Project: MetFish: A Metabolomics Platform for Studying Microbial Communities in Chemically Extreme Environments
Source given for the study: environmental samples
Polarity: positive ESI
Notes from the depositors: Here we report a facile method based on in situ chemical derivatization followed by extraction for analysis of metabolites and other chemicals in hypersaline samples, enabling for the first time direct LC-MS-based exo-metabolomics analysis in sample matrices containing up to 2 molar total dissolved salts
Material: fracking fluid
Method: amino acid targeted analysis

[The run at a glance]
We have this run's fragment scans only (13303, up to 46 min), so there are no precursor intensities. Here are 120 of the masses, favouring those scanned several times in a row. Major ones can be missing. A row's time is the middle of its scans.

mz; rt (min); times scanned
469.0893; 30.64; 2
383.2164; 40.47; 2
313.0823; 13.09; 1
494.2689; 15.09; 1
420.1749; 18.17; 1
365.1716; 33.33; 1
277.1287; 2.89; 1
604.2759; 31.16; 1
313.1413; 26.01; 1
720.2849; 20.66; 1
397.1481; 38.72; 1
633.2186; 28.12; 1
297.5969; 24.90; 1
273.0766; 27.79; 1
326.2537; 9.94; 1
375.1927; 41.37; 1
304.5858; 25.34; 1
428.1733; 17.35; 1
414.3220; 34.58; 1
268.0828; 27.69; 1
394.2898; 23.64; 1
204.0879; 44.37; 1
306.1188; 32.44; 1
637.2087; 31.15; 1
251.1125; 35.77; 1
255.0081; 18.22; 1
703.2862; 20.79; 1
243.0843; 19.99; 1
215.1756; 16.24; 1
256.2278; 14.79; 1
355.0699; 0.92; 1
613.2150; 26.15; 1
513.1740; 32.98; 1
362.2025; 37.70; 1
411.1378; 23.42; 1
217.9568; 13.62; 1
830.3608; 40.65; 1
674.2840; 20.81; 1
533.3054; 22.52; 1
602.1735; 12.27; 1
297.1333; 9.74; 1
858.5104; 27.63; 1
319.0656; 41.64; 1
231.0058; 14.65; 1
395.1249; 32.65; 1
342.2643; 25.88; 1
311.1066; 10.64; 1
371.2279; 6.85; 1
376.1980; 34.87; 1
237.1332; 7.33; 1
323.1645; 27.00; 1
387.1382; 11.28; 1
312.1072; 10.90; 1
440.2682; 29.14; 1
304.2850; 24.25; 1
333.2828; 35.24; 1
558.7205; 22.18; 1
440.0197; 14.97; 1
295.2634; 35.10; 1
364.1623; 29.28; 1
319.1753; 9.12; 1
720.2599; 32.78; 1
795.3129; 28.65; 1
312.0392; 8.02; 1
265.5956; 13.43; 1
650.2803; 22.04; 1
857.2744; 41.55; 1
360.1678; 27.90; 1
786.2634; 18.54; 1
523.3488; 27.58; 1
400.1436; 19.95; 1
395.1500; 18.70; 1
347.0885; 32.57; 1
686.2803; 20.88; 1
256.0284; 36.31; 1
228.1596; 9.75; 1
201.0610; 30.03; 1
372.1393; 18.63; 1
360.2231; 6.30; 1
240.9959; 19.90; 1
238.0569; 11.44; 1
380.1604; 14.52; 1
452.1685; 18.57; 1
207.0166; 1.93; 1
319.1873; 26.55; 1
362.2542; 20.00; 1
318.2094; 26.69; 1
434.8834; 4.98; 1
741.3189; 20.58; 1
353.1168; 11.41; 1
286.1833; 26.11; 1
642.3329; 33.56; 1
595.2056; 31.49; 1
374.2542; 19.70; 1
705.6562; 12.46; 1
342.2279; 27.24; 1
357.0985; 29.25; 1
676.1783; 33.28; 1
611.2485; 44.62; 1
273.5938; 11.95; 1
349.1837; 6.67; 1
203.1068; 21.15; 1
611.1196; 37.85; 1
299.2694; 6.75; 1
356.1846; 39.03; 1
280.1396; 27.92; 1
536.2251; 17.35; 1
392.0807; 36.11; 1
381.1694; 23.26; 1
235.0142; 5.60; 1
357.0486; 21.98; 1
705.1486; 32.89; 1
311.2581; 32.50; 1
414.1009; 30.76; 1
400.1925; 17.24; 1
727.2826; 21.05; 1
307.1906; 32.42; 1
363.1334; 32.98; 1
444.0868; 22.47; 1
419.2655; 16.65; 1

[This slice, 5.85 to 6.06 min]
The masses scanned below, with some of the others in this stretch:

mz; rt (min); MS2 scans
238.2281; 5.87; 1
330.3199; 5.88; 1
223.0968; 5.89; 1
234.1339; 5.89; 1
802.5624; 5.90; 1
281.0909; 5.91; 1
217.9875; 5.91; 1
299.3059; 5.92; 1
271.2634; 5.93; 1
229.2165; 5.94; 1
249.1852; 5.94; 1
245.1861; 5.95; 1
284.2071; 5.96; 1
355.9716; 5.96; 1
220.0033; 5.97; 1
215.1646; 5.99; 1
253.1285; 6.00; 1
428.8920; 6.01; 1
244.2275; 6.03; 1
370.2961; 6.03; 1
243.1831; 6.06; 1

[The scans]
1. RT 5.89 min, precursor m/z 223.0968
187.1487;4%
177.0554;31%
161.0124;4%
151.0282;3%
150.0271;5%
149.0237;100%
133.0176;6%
[M+H]+ of C12H14O4, probably Diethyl phthalate, CCOC(=O)c1ccccc1C(=O)OCC. (p = 0.83).
Peaks: 149.0237: C8H5O3+; 177.0554: C10H9O3+
Ranked candidates for C12H14O4 [M+H]+: 0.83 Diethyl phthalate, CCOC(=O)c1ccccc1C(=O)OCC; 0.17 not listed

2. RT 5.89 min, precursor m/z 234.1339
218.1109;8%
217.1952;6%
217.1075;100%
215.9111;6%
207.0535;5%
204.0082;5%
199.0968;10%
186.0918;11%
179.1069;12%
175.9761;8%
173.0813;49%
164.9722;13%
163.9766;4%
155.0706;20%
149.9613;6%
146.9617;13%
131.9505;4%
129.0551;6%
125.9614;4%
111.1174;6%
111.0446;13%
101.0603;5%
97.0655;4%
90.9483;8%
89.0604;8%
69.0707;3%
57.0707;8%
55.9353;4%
Ion formula C10H20NO5+; adduct and structure open. (p = 1.00).
Peaks: 57.0707: C4H9+; 89.0604: C4H9O2+; 101.0603: C5H9O2+; 111.0446: C6H7O2+; 111.1174: C8H15+; 129.0551: C6H9O3+; 155.0706: C8H11O3+; 173.0813: C8H13O4+; 199.0968: C10H15O4+; 217.1075: C10H17O5+

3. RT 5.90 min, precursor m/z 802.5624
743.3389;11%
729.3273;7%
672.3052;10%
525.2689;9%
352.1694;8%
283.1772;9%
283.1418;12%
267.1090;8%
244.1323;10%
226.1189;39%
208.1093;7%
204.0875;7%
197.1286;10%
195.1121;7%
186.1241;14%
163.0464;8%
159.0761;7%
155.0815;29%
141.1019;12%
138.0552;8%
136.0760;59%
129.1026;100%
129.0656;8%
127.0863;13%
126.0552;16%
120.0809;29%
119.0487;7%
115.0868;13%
Small ions: 129.1026 C6H13N2O+, 120.0809 C8H10N+, 115.0868 C5H11N2O+. Possible markers: 120.0809 (phenylalanine immonium).

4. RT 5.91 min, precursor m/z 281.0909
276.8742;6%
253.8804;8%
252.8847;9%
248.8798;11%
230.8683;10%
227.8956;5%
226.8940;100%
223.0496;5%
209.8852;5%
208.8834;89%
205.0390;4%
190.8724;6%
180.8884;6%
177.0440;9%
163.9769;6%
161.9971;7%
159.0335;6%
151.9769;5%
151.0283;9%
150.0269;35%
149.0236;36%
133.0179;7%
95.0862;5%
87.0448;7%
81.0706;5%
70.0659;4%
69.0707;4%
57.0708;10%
Small ions: 87.0448 C4H7O2+, 81.0706 C6H9+, 57.0708 C4H9+.

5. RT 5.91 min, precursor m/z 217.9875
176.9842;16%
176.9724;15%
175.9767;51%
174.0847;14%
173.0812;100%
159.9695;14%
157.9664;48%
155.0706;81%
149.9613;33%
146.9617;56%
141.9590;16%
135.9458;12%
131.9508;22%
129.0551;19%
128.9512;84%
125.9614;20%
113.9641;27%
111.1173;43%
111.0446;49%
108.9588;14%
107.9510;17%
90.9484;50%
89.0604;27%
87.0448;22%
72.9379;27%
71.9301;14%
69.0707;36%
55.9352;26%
Neutral losses: C2H2O to 175.9767, C2H4O2 to 157.9664, C6H10O4 to 71.9301, C6H10O5 to 55.9352.

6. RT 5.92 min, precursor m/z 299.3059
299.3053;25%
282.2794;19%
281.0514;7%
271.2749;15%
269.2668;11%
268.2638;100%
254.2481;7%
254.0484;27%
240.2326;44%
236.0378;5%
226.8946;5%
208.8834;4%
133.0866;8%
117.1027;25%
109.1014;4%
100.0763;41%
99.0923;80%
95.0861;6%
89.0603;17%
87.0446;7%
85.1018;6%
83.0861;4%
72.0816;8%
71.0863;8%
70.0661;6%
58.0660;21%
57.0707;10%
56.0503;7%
C18H39N2O+; most likely C18H38N2O as [M+H]+. No structure assigned. (p = 0.93).
Peaks: 56.0503: C3H6N+; 57.0707: C4H9+; 58.0660: C3H8N+; 70.0661: C4H8N+; 71.0863: C5H11+; 72.0816: C4H10N+; 83.0861: C6H11+; 85.1018: C6H13+; 95.0861: C7H11+; 99.0923: C5H11N2+; 100.0763: C5H10NO+; 109.1014: C8H13+; 117.1027: C5H13N2O+; 240.2326: C15H30NO+; 254.2481: C16H32NO+; 268.2638: C17H34NO+; 271.2749: C16H35N2O+; 282.2794: C18H36NO+; 299.3053: precursor
Ranked candidates for C18H38N2O [M+H]+: 0.18 N-[3-(methylamino)propyl]tetradecanamide, CCCCCCCCCCCCCC(=O)NCCCNC; 0.82 not listed

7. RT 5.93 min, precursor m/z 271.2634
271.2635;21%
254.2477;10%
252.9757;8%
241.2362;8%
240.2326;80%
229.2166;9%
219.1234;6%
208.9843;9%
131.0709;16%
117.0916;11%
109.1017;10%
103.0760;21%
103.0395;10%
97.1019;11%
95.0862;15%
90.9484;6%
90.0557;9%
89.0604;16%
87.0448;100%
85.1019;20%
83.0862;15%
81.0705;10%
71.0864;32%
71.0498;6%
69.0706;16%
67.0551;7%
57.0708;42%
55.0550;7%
C17H35O2+; most likely C17H34O2 as [M+H]+. No structure assigned. (p = 0.99).
Peaks: 55.0550: C4H7+; 57.0708: C4H9+; 67.0551: C5H7+; 69.0706: C5H9+; 71.0498: C4H7O+; 71.0864: C5H11+; 81.0705: C6H9+; 83.0862: C6H11+; 85.1019: C6H13+; 87.0448: C4H7O2+; 95.0862: C7H11+; 97.1019: C7H13+; 103.0760: C5H11O2+; 109.1017: C8H13+; 117.0916: C6H13O2+; 229.2166: C14H29O2+; 271.2635: precursor

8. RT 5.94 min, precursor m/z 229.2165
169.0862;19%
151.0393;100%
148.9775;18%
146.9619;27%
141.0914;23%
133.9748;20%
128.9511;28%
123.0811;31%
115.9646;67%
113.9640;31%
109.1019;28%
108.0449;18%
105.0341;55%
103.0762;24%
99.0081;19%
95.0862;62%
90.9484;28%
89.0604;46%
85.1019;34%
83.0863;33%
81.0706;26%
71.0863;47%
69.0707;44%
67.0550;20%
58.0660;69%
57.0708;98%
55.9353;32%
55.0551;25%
Small ions: 103.0762 C5H11O2+, 89.0604 C4H9O2+, 85.1019 C6H13+, 83.0863 C6H11+, 71.0863 C5H11+, 69.0707 C5H9+, 57.0708 C4H9+, 55.0551 C4H7+. Possible markers: 89.0604 (polyethylene glycol unit).

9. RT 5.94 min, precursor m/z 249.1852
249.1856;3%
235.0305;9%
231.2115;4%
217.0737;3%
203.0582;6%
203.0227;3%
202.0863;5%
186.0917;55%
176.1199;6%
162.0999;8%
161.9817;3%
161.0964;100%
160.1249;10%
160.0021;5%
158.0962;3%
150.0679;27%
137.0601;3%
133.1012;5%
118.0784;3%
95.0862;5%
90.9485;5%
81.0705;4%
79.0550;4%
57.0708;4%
C16H25O2+; most likely C16H24O2 as [M+H]+. No structure assigned. (p = 0.91).
Peaks: 79.0550: C6H7+; 81.0705: C6H9+; 95.0862: C7H11+; 133.1012: C10H13+; 150.0679: C9H10O2+•; 161.0964: C11H13O+; 249.1856: precursor

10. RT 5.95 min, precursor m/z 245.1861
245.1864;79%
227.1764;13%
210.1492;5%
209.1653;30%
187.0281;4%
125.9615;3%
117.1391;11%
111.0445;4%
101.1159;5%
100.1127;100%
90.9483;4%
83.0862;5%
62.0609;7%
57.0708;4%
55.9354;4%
C12H25N2O3+; most likely C12H24N2O3 as [M+H]+. No structure assigned. (p = 0.95).
Peaks: 62.0609: C2H8NO+; 83.0862: C6H11+; 100.1127: C6H14N+; 117.1391: C6H17N2+; 209.1653: C12H21N2O+; 210.1492: C12H20NO2+; 227.1764: C12H23N2O2+; 245.1864: precursor
Ranked candidates for C12H24N2O3 [M+H]+: 0.22 6-(6-aminohexylamino)-6-oxohexanoic acid, NCCCCCCNC(=O)CCCCC(=O)O (in silico); 0.78 not listed

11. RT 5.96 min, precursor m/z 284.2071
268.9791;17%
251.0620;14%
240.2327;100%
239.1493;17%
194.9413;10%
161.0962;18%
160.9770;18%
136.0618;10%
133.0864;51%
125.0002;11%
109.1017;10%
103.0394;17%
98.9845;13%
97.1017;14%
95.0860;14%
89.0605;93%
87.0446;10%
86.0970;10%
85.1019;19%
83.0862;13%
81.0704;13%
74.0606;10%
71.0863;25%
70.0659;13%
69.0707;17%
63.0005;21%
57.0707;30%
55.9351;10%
Neutral losses: C2H7N to 239.1493. Small ions: 83.0862 C6H11+, 81.0704 C6H9+, 74.0606 C3H8NO+, 71.0863 C5H11+, 70.0659 C4H8N+, 69.0707 C5H9+, 57.0707 C4H9+.

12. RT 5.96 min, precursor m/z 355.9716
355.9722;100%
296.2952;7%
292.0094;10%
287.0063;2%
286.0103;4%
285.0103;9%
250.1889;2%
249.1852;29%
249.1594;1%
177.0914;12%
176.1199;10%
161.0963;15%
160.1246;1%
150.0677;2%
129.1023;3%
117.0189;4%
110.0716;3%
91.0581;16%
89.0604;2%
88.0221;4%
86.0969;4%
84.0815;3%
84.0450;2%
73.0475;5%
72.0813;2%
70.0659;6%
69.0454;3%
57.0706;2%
Small ions: 117.0189 C4H5O4+, 110.0716 C5H8N3+, 89.0604 C4H9O2+, 86.0969 C5H12N+, 84.0815 C5H10N+, 84.0450 C4H6NO+, 72.0813 C4H10N+, 70.0659 C4H8N+, 69.0454 C3H5N2+, 57.0706 C4H9+. Possible markers: 70.0659 (proline immonium).

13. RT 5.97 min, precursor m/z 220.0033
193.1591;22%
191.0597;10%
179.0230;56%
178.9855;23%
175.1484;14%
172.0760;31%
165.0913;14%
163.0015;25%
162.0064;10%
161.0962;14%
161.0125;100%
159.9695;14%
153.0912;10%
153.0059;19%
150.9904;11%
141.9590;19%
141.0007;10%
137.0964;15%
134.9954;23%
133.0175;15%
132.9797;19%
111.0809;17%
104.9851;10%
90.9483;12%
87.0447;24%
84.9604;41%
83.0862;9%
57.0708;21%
Not annotated.

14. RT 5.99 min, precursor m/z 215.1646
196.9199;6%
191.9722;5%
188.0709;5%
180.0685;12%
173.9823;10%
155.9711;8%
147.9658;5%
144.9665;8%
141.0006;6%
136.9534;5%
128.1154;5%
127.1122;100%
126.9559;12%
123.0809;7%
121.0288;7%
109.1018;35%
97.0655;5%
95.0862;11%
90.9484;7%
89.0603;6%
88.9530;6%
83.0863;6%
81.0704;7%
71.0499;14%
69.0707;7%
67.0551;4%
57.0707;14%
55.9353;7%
C12H23O3+; most likely C12H22O3 as [M+H]+. No structure assigned. (p = 0.95).
Peaks: 57.0707: C4H9+; 67.0551: C5H7+; 69.0707: C5H9+; 71.0499: C4H7O+; 81.0704: C6H9+; 83.0863: C6H11+; 95.0862: C7H11+; 97.0655: C6H9O+; 109.1018: C8H13+; 127.1122: C8H15O+

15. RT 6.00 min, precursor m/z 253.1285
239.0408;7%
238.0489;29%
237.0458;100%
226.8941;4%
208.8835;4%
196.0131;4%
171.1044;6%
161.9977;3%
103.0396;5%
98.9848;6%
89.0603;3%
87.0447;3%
Best ion formula, uncertain: C10H21O7+. This spectrum alone may not be enough to confirm it.

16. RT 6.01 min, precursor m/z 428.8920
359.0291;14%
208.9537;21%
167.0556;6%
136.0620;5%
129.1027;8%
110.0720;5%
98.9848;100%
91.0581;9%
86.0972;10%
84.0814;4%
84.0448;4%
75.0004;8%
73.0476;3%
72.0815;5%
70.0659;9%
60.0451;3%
Small ions: 129.1027 C6H13N2O+, 110.0720 C5H8N3+, 86.0972 C5H12N+, 70.0659 C4H8N+.

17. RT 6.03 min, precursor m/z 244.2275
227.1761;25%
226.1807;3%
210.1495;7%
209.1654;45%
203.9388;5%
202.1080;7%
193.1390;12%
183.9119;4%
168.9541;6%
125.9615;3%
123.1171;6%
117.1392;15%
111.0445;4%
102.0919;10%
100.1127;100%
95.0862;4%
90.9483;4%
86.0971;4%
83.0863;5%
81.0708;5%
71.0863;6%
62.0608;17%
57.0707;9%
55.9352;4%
C14H30NO2+; most likely C14H29NO2 as [M+H]+. No structure assigned. (p = 0.71).
Peaks: 57.0707: C4H9+; 62.0608: C2H8NO+; 71.0863: C5H11+; 81.0708: C6H9+; 83.0863: C6H11+; 100.1127: C6H14N+; 102.0919: C5H12NO+; 123.1171: C9H15+
Ranked candidates for C14H29NO2 [M+H]+: 0.09 N-lauroylethanolamine, CCCCCCCCCCCC(=O)NCCO; 0.91 not listed

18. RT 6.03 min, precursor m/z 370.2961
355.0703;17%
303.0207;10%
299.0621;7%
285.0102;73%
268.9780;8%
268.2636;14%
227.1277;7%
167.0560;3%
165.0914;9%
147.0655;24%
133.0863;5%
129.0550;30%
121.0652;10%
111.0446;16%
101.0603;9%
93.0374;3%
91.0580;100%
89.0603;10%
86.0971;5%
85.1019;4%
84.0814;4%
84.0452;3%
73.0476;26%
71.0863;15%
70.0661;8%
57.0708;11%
C21H40NO4+; most likely C21H36O4 as [M+NH4]+. No structure assigned. Much of the strong signal is not assigned to this ion.

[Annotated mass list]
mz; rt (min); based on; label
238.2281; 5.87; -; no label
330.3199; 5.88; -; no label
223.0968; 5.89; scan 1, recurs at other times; likely Diethyl phthalate, C12H14O4 [M+H]+, usually a lab contaminant (perhaps background, or a peak's tail)
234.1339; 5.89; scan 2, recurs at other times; C10H20NO5+ (perhaps background, or a peak's tail)
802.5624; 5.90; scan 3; no label
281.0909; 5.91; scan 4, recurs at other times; no label (perhaps background, or a peak's tail)
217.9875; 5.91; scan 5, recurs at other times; no label (perhaps background, or a peak's tail)
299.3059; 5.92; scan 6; probably C18H38N2O [M+H]+
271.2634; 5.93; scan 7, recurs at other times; probably C17H34O2 [M+H]+ (perhaps background, or a peak's tail)
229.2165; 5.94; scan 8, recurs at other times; no label (perhaps background, or a peak's tail)
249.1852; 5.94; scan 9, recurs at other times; probably C16H24O2 [M+H]+ (perhaps background, or a peak's tail)
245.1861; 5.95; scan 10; probably C12H24N2O3 [M+H]+
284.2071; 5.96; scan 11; no label
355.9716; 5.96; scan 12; no label
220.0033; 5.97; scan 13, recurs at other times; no label (perhaps background, or a peak's tail)
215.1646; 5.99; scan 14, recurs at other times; probably C12H22O3 [M+H]+ (perhaps background, or a peak's tail)
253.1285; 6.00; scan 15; tentatively C10H21O7+
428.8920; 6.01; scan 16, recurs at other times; no label (perhaps background, or a peak's tail)
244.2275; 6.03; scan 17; probably C14H29NO2 [M+H]+
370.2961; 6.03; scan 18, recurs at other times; probably C21H36O4 [M+NH4]+ (the spectrum may be mixed) (perhaps background, or a peak's tail)
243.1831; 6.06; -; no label